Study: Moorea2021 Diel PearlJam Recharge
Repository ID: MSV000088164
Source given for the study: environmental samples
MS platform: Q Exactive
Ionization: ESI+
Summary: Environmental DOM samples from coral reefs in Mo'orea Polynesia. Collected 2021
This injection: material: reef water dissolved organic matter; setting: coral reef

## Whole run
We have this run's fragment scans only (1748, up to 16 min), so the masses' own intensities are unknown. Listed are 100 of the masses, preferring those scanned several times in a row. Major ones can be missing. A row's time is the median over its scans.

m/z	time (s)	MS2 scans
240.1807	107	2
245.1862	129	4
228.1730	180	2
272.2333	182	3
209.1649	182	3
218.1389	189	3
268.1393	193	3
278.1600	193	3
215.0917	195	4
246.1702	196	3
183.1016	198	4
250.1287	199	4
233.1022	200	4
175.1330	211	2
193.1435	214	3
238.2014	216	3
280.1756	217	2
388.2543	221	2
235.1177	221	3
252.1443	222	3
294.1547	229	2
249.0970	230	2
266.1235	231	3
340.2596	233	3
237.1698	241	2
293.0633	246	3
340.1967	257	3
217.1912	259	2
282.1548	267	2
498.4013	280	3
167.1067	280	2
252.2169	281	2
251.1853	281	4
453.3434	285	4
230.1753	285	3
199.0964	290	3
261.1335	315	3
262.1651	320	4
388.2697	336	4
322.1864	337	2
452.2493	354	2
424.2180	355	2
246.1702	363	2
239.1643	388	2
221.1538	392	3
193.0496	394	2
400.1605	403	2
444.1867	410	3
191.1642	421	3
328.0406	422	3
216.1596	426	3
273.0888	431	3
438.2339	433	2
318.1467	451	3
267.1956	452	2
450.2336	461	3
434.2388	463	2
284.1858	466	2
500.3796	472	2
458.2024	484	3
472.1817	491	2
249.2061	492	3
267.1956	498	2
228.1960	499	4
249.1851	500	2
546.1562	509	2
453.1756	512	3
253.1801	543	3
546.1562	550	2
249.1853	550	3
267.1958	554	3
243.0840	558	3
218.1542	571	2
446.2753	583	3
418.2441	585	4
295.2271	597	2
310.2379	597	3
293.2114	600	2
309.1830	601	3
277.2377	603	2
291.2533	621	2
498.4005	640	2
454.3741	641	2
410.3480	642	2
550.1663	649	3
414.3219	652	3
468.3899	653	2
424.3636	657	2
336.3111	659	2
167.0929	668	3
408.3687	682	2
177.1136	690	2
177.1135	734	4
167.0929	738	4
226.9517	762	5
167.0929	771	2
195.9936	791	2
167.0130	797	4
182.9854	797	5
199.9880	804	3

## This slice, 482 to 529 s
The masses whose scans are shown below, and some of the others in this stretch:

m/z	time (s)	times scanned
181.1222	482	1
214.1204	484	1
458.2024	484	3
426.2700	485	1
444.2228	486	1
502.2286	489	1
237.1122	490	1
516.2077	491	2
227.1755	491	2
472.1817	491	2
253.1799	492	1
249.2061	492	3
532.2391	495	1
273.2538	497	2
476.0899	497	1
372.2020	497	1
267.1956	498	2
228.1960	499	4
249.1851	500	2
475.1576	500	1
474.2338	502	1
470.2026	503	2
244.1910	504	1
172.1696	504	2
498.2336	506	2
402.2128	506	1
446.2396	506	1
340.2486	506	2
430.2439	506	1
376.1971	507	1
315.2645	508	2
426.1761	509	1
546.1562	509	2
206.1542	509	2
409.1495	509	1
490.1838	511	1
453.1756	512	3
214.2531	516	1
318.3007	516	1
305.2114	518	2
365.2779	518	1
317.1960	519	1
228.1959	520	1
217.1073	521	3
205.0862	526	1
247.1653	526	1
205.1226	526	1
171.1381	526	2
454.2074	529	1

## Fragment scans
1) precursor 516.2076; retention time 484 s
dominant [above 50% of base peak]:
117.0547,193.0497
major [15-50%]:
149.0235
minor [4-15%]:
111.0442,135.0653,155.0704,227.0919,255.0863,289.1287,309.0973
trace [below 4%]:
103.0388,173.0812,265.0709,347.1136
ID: Tentative composition C23H34NO12+.
Peaks:
  m/z 309.0973 C15H17O7+
  m/z 289.1287 C13H21O7+
  m/z 255.0863 C12H15O6+
  m/z 227.0919 C11H15O5+
  m/z 193.0497 C10H9O4+
  m/z 155.0704 C8H11O3+
  m/z 149.0235 C8H5O3+
  m/z 135.0653 C5H11O4+
  m/z 117.0547 C5H9O3+
  m/z 111.0442 C6H7O2+

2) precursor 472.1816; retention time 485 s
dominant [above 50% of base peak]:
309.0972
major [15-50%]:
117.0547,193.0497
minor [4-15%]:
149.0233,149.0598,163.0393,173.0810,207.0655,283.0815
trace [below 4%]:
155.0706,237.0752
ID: The ion is C21H30NO11+.
Peaks:
  m/z 309.0972 C15H17O7+
  m/z 283.0815 C13H15O7+
  m/z 207.0655 C11H11O4+
  m/z 193.0497 C10H9O4+
  m/z 173.0810 C8H13O4+
  m/z 163.0393 C9H7O3+
  m/z 149.0598 C9H9O2+
  m/z 149.0233 C8H5O3+
  m/z 117.0547 C5H9O3+

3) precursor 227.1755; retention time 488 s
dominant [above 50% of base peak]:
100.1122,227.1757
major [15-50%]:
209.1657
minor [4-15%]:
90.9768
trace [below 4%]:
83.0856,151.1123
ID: The ion is C12H23N2O2+.
Peaks:
  m/z 227.1757 C12H23N2O2+ precursor
  m/z 209.1657 C12H21N2O+ (loss of H2O)
  m/z 100.1122 C6H14N+

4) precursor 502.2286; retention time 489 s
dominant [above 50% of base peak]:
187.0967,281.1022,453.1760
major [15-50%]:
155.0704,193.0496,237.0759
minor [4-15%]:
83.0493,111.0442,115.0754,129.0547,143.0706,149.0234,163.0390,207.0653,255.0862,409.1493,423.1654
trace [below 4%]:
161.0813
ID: Likely formula C23H32O11 ([M+NH4]+, ion C23H36NO11+). Likely class: Carboxylic acids and derivatives.
Peaks:
  m/z 453.1760 C22H29O10+
  m/z 423.1654 C21H27O9+
  m/z 409.1493 C20H25O9+
  m/z 281.1022 C14H17O6+
  m/z 255.0862 C12H15O6+
  m/z 237.0759 C12H13O5+
  m/z 207.0653 C11H11O4+
  m/z 193.0496 C10H9O4+
  m/z 187.0967 C9H15O4+
  m/z 163.0390 C9H7O3+
  m/z 155.0704 C8H11O3+
  m/z 149.0234 C8H5O3+
  m/z 143.0706 C7H11O3+
  m/z 129.0547 C6H9O3+
  m/z 115.0754 C6H11O2+
  m/z 111.0442 C6H7O2+
  m/z 83.0493 C5H7O+

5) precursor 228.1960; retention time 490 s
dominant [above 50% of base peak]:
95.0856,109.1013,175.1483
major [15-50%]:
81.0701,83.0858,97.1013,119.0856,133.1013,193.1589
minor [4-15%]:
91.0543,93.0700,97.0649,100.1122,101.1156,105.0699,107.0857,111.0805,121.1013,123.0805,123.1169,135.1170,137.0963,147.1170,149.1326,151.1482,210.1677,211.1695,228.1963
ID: The ion is C13H26NO2+. Likely class: Fatty Acyls.
Peaks:
  m/z 228.1963 C13H26NO2+ precursor
  m/z 211.1695 C13H23O2+ (loss of NH3)
  m/z 193.1589 C13H21O+ (loss of H2O + NH3)
  m/z 175.1483 C13H19+ (loss of 2 H2O + NH3)
  m/z 151.1482 C11H19+ (loss of C2H7NO2)
  m/z 149.1326 C11H17+
  m/z 147.1170 C11H15+
  m/z 135.1170 C10H15+
  m/z 133.1013 C10H13+
  m/z 123.1169 C9H15+
  m/z 123.0805 C8H11O+
  m/z 121.1013 C9H13+
  m/z 119.0856 C9H11+
  m/z 111.0805 C7H11O+
  m/z 109.1013 C8H13+
  m/z 107.0857 C8H11+
  m/z 105.0699 C8H9+
  m/z 100.1122 C6H14N+
  m/z 97.1013 C7H13+
  m/z 97.0649 C6H9O+
  m/z 95.0856 C7H11+
  m/z 93.0700 C7H9+
  m/z 91.0543 C7H7+
  m/z 83.0858 C6H11+
  m/z 81.0701 C6H9+

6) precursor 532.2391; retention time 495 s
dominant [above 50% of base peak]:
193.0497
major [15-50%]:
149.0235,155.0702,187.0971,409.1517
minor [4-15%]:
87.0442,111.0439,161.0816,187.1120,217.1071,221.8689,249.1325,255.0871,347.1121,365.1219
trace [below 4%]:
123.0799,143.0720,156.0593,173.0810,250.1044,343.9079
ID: Tentative composition C24H38NO12+.
Peaks:
  m/z 255.0871 C12H15O6+
  m/z 217.1071 C10H17O5+
  m/z 193.0497 C10H9O4+
  m/z 187.1120 C13H15O+
  m/z 187.0971 C9H15O4+
  m/z 161.0816 C7H13O4+
  m/z 155.0702 C8H11O3+
  m/z 149.0235 C8H5O3+
  m/z 111.0439 C6H7O2+
  m/z 87.0442 C4H7O2+

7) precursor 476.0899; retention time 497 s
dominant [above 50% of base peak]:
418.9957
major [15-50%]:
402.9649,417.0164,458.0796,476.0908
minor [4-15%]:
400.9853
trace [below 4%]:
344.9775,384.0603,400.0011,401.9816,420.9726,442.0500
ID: Losses from the precursor: H2O to 458.0796, C3H9N to 417.0164. No formula scored well. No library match.

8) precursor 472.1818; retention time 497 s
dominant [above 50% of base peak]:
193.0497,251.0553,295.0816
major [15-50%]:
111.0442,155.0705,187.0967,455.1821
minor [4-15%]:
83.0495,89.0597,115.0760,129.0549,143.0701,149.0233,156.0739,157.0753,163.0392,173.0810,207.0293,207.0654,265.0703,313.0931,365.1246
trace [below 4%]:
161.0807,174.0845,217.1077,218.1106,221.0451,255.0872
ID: Tentative composition C21H30NO11+.
Peaks:
  m/z 365.1246 C18H21O8+
  m/z 313.0931 C14H17O8+
  m/z 295.0816 C14H15O7+
  m/z 265.0703 C13H13O6+
  m/z 251.0553 C12H11O6+
  m/z 207.0654 C11H11O4+
  m/z 207.0293 C10H7O5+
  m/z 193.0497 C10H9O4+
  m/z 187.0967 C9H15O4+
  m/z 173.0810 C8H13O4+
  m/z 163.0392 C9H7O3+
  m/z 155.0705 C8H11O3+
  m/z 149.0233 C8H5O3+
  m/z 143.0701 C7H11O3+
  m/z 129.0549 C6H9O3+
  m/z 115.0760 C6H11O2+
  m/z 111.0442 C6H7O2+
  m/z 89.0597 C4H9O2+
  m/z 83.0495 C5H7O+

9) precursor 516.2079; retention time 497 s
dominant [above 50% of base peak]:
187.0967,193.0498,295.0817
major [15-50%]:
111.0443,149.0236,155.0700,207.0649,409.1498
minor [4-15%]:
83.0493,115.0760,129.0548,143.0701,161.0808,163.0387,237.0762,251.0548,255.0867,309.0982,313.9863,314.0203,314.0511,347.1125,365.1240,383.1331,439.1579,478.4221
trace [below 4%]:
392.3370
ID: Likely formula C23H30O12 ([M+NH4]+, ion C23H34NO12+).
Peaks:
  m/z 409.1498 C20H25O9+
  m/z 383.1331 C18H23O9+
  m/z 365.1240 C18H21O8+
  m/z 314.0511 C12H12NO9+
  m/z 309.0982 C15H17O7+
  m/z 295.0817 C14H15O7+
  m/z 255.0867 C12H15O6+
  m/z 251.0548 C12H11O6+
  m/z 237.0762 C12H13O5+
  m/z 207.0649 C11H11O4+
  m/z 193.0498 C10H9O4+
  m/z 187.0967 C9H15O4+
  m/z 163.0387 C9H7O3+
  m/z 161.0808 C7H13O4+
  m/z 155.0700 C8H11O3+
  m/z 149.0236 C8H5O3+
  m/z 143.0701 C7H11O3+
  m/z 129.0548 C6H9O3+
  m/z 115.0760 C6H11O2+
  m/z 111.0443 C6H7O2+
  m/z 83.0493 C5H7O+

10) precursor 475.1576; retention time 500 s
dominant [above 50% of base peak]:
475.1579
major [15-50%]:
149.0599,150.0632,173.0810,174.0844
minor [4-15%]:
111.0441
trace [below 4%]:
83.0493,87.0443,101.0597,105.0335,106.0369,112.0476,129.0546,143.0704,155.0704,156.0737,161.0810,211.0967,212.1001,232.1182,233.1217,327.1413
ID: Tentative composition C22H28NaO10+.
Peaks:
  m/z 475.1579 C22H28NaO10+ precursor
  m/z 327.1413 C14H24NaO7+
  m/z 211.0967 C11H15O4+
  m/z 173.0810 C8H13O4+
  m/z 155.0704 C8H11O3+
  m/z 149.0599 C9H9O2+
  m/z 129.0546 C6H9O3+
  m/z 111.0441 C6H7O2+
  m/z 105.0335 C7H5O+
  m/z 101.0597 C5H9O2+

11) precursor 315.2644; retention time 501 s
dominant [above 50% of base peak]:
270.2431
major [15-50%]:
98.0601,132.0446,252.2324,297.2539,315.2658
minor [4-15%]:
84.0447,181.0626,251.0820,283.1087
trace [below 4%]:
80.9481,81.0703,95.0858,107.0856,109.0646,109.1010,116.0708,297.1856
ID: Likely formula C17H34N2O3 ([M+H]+, ion C17H35N2O3+). Likely class: Carboxylic acids and derivatives.
Structure candidates for C17H34N2O3 [M+H]+, most likely first:
  5-amino-4-(dodecylamino)-5-oxopentanoic acid, CCCCCCCCCCCCNC(CCC(=O)O)C(N)=O (0.32)
  other (0.68)
Peaks:
  m/z 315.2658 C17H35N2O3+ precursor
  m/z 297.2539 C17H33N2O2+ (loss of H2O)
  m/z 270.2431 C16H32NO2+ (loss of CH3NO)
  m/z 252.2324 C16H30NO+ (loss of CH5NO2)
  m/z 98.0601 C5H8NO+
  m/z 84.0447 C4H6NO+

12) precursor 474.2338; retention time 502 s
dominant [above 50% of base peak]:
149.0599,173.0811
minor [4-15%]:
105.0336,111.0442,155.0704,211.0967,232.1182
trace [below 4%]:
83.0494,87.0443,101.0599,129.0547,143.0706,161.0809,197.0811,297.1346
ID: Tentative composition C22H36NO10+. This ion alone may not settle the call.
Peaks:
  m/z 232.1182 C10H18NO5+
  m/z 211.0967 C11H15O4+
  m/z 173.0811 C8H13O4+
  m/z 155.0704 C8H11O3+
  m/z 149.0599 C9H9O2+
  m/z 111.0442 C6H7O2+
  m/z 105.0336 C7H5O+

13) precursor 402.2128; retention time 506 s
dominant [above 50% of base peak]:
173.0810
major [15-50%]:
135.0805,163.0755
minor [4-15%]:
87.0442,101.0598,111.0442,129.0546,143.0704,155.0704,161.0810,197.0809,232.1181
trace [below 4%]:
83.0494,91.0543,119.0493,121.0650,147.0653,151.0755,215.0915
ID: Tentative composition C19H32NO8+.
Peaks:
  m/z 232.1181 C10H18NO5+
  m/z 197.0809 C10H13O4+
  m/z 173.0810 C8H13O4+
  m/z 163.0755 C10H11O2+
  m/z 161.0810 C7H13O4+
  m/z 155.0704 C8H11O3+
  m/z 143.0704 C7H11O3+
  m/z 135.0805 C9H11O+
  m/z 129.0546 C6H9O3+
  m/z 111.0442 C6H7O2+
  m/z 101.0598 C5H9O2+
  m/z 87.0442 C4H7O2+

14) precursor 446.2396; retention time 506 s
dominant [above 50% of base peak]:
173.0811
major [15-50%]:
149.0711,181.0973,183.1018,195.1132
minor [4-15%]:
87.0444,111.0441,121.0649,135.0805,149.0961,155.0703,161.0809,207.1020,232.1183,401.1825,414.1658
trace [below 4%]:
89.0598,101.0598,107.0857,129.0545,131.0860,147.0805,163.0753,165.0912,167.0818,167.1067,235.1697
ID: Low-mass fragments fit 173.0811 C8H13O4+, 155.0703 C8H11O3+, 149.0961 C10H13O+, 135.0805 C9H11O+, 121.0649 C8H9O+, 111.0441 C6H7O2+. No formula scored well. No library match.

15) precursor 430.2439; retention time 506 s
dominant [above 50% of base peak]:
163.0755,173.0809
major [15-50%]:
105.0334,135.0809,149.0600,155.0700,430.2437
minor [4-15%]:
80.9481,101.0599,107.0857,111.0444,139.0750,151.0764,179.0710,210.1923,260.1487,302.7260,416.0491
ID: Tentative composition C21H36NO8+. This ion alone may not settle the call.
Peaks:
  m/z 430.2437 C21H36NO8+ precursor
  m/z 260.1487 C12H22NO5+
  m/z 179.0710 C10H11O3+
  m/z 173.0809 C8H13O4+
  m/z 163.0755 C10H11O2+
  m/z 155.0700 C8H11O3+
  m/z 151.0764 C9H11O2+
  m/z 149.0600 C9H9O2+
  m/z 139.0750 C8H11O2+
  m/z 135.0809 C9H11O+
  m/z 111.0444 C6H7O2+
  m/z 107.0857 C8H11+
  m/z 105.0334 C7H5O+
  m/z 101.0599 C5H9O2+

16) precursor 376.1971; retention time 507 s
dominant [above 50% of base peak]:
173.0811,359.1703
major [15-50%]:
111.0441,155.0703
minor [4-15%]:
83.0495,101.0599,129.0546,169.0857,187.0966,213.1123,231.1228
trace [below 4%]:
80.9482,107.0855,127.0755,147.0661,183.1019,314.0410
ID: Likely formula C17H26O8 ([M+NH4]+, ion C17H30NO8+).
Peaks:
  m/z 359.1703 C17H27O8+ (loss of NH3)
  m/z 231.1228 C11H19O5+
  m/z 213.1123 C11H17O4+
  m/z 187.0966 C9H15O4+
  m/z 173.0811 C8H13O4+
  m/z 169.0857 C9H13O3+
  m/z 155.0703 C8H11O3+
  m/z 129.0546 C6H9O3+
  m/z 111.0441 C6H7O2+
  m/z 101.0599 C5H9O2+
  m/z 83.0495 C5H7O+

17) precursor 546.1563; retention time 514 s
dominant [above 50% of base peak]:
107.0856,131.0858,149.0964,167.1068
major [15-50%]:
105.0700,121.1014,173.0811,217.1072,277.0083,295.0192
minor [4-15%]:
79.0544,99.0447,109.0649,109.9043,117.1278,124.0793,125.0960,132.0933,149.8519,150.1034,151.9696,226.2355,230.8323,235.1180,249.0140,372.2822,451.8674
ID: Low-mass fragments fit 173.0811 C8H13O4+, 149.0964 C10H13O+, 131.0858 C10H11+, 125.0960 C8H13O+, 121.1014 C9H13+, 109.0649 C7H9O+, 107.0856 C8H11+, 105.0700 C8H9+, 79.0544 C6H7+. No formula scored well. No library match.

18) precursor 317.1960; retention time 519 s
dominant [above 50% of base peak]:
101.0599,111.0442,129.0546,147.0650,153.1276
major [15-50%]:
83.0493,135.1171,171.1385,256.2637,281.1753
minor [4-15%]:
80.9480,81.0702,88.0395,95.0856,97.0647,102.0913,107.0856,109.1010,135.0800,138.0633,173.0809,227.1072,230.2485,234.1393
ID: Likely formula C16H28O6 ([M+H]+, ion C16H29O6+).
Peaks:
  m/z 281.1753 C16H25O4+ (loss of 2 H2O)
  m/z 173.0809 C8H13O4+
  m/z 171.1385 C10H19O2+
  m/z 153.1276 C10H17O+
  m/z 147.0650 C6H11O4+
  m/z 135.1171 C10H15+
  m/z 135.0800 C9H11O+
  m/z 129.0546 C6H9O3+
  m/z 111.0442 C6H7O2+
  m/z 109.1010 C8H13+
  m/z 107.0856 C8H11+
  m/z 101.0599 C5H9O2+
  m/z 97.0647 C6H9O+
  m/z 95.0856 C7H11+
  m/z 83.0493 C5H7O+
  m/z 81.0702 C6H9+

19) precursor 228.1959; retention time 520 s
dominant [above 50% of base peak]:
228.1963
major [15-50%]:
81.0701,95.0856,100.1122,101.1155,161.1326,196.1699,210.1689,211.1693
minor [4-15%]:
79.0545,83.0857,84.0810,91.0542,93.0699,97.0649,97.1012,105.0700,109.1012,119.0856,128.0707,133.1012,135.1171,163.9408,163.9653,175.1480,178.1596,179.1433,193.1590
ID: The ion is C13H26NO2+.
Peaks:
  m/z 228.1963 C13H26NO2+ precursor
  m/z 211.1693 C13H23O2+ (loss of NH3)
  m/z 196.1699 C12H22NO+ (loss of CH4O)
  m/z 193.1590 C13H21O+ (loss of H2O + NH3)
  m/z 179.1433 C12H19O+
  m/z 178.1596 C12H20N+
  m/z 175.1480 C13H19+ (loss of 2 H2O + NH3)
  m/z 161.1326 C12H17+
  m/z 135.1171 C10H15+
  m/z 133.1012 C10H13+
  m/z 128.0707 C6H10NO2+
  m/z 119.0856 C9H11+
  m/z 109.1012 C8H13+
  m/z 105.0700 C8H9+
  m/z 100.1122 C6H14N+
  m/z 97.1012 C7H13+
  m/z 97.0649 C6H9O+
  m/z 95.0856 C7H11+
  m/z 93.0699 C7H9+
  m/z 91.0542 C7H7+
  m/z 84.0810 C5H10N+
  m/z 83.0857 C6H11+
  m/z 81.0701 C6H9+
  m/z 79.0545 C6H7+

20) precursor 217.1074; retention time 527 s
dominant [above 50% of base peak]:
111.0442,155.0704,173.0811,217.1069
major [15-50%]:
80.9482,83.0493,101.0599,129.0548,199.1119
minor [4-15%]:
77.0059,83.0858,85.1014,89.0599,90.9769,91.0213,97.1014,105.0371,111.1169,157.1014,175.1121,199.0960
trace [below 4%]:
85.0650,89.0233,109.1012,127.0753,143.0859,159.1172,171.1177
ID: The ion is C10H17O5+.
Peaks:
  m/z 217.1069 C10H17O5+ precursor
  m/z 199.0960 C10H15O4+ (loss of H2O)
  m/z 173.0811 C8H13O4+ (loss of C2H4O)
  m/z 155.0704 C8H11O3+ (loss of C2H6O2)
  m/z 129.0548 C6H9O3+ (loss of C4H8O2)
  m/z 111.1169 C8H15+
  m/z 111.0442 C6H7O2+
  m/z 101.0599 C5H9O2+
  m/z 97.1014 C7H13+
  m/z 89.0599 C4H9O2+
  m/z 85.1014 C6H13+
  m/z 83.0858 C6H11+
  m/z 83.0493 C5H7O+

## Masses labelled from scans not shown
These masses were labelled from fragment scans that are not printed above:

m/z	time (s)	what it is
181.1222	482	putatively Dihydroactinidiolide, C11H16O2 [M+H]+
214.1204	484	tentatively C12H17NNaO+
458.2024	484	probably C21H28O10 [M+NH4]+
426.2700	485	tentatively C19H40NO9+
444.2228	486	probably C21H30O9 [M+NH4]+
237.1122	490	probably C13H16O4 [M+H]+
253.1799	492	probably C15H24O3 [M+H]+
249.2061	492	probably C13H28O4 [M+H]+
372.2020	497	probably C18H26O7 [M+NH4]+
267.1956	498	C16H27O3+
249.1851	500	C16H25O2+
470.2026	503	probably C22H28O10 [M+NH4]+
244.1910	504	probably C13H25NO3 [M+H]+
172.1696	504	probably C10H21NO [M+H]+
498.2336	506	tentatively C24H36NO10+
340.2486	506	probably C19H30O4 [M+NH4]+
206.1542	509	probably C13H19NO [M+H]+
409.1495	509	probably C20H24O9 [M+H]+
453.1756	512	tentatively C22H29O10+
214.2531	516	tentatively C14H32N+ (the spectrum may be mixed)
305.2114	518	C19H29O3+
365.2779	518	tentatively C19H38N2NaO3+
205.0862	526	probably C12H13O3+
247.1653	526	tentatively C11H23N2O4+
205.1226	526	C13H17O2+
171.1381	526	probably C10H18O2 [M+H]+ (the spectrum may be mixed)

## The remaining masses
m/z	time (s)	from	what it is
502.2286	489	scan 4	probably C23H32O11 [M+NH4]+
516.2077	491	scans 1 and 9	probably C23H30O12 [M+NH4]+
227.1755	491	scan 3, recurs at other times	C12H23N2O2+ (perhaps background, or a peak's tail)
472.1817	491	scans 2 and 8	C21H30NO11+
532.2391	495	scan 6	tentatively C24H38NO12+
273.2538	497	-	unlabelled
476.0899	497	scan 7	unlabelled
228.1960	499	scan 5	C13H26NO2+
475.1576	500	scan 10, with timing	probably [M+Na]+ of the molecule that gives 470.2026 (C22H28O10)
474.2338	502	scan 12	tentatively C22H36NO10+
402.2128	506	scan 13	tentatively C19H32NO8+
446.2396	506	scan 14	unlabelled
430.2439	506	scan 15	tentatively C21H36NO8+
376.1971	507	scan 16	probably C17H26O8 [M+NH4]+
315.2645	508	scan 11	probably C17H34N2O3 [M+H]+
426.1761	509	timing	probably [M+NH4]+ of the molecule that gives 409.1495 (C20H24O9)
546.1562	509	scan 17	unlabelled
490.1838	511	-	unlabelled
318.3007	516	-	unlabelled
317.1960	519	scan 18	probably C16H28O6 [M+H]+
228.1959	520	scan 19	C13H26NO2+
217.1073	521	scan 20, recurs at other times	C10H17O5+ (perhaps background, or a peak's tail)
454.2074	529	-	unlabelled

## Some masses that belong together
- At 503 s, 2 masses probably come from one molecule, C22H28O10: 470.2026 [M+NH4]+ and 475.1576 [M+Na]+.
- At 509 s, 2 masses probably come from one molecule, C20H24O9: 409.1495 [M+H]+ and 426.1761 [M+NH4]+.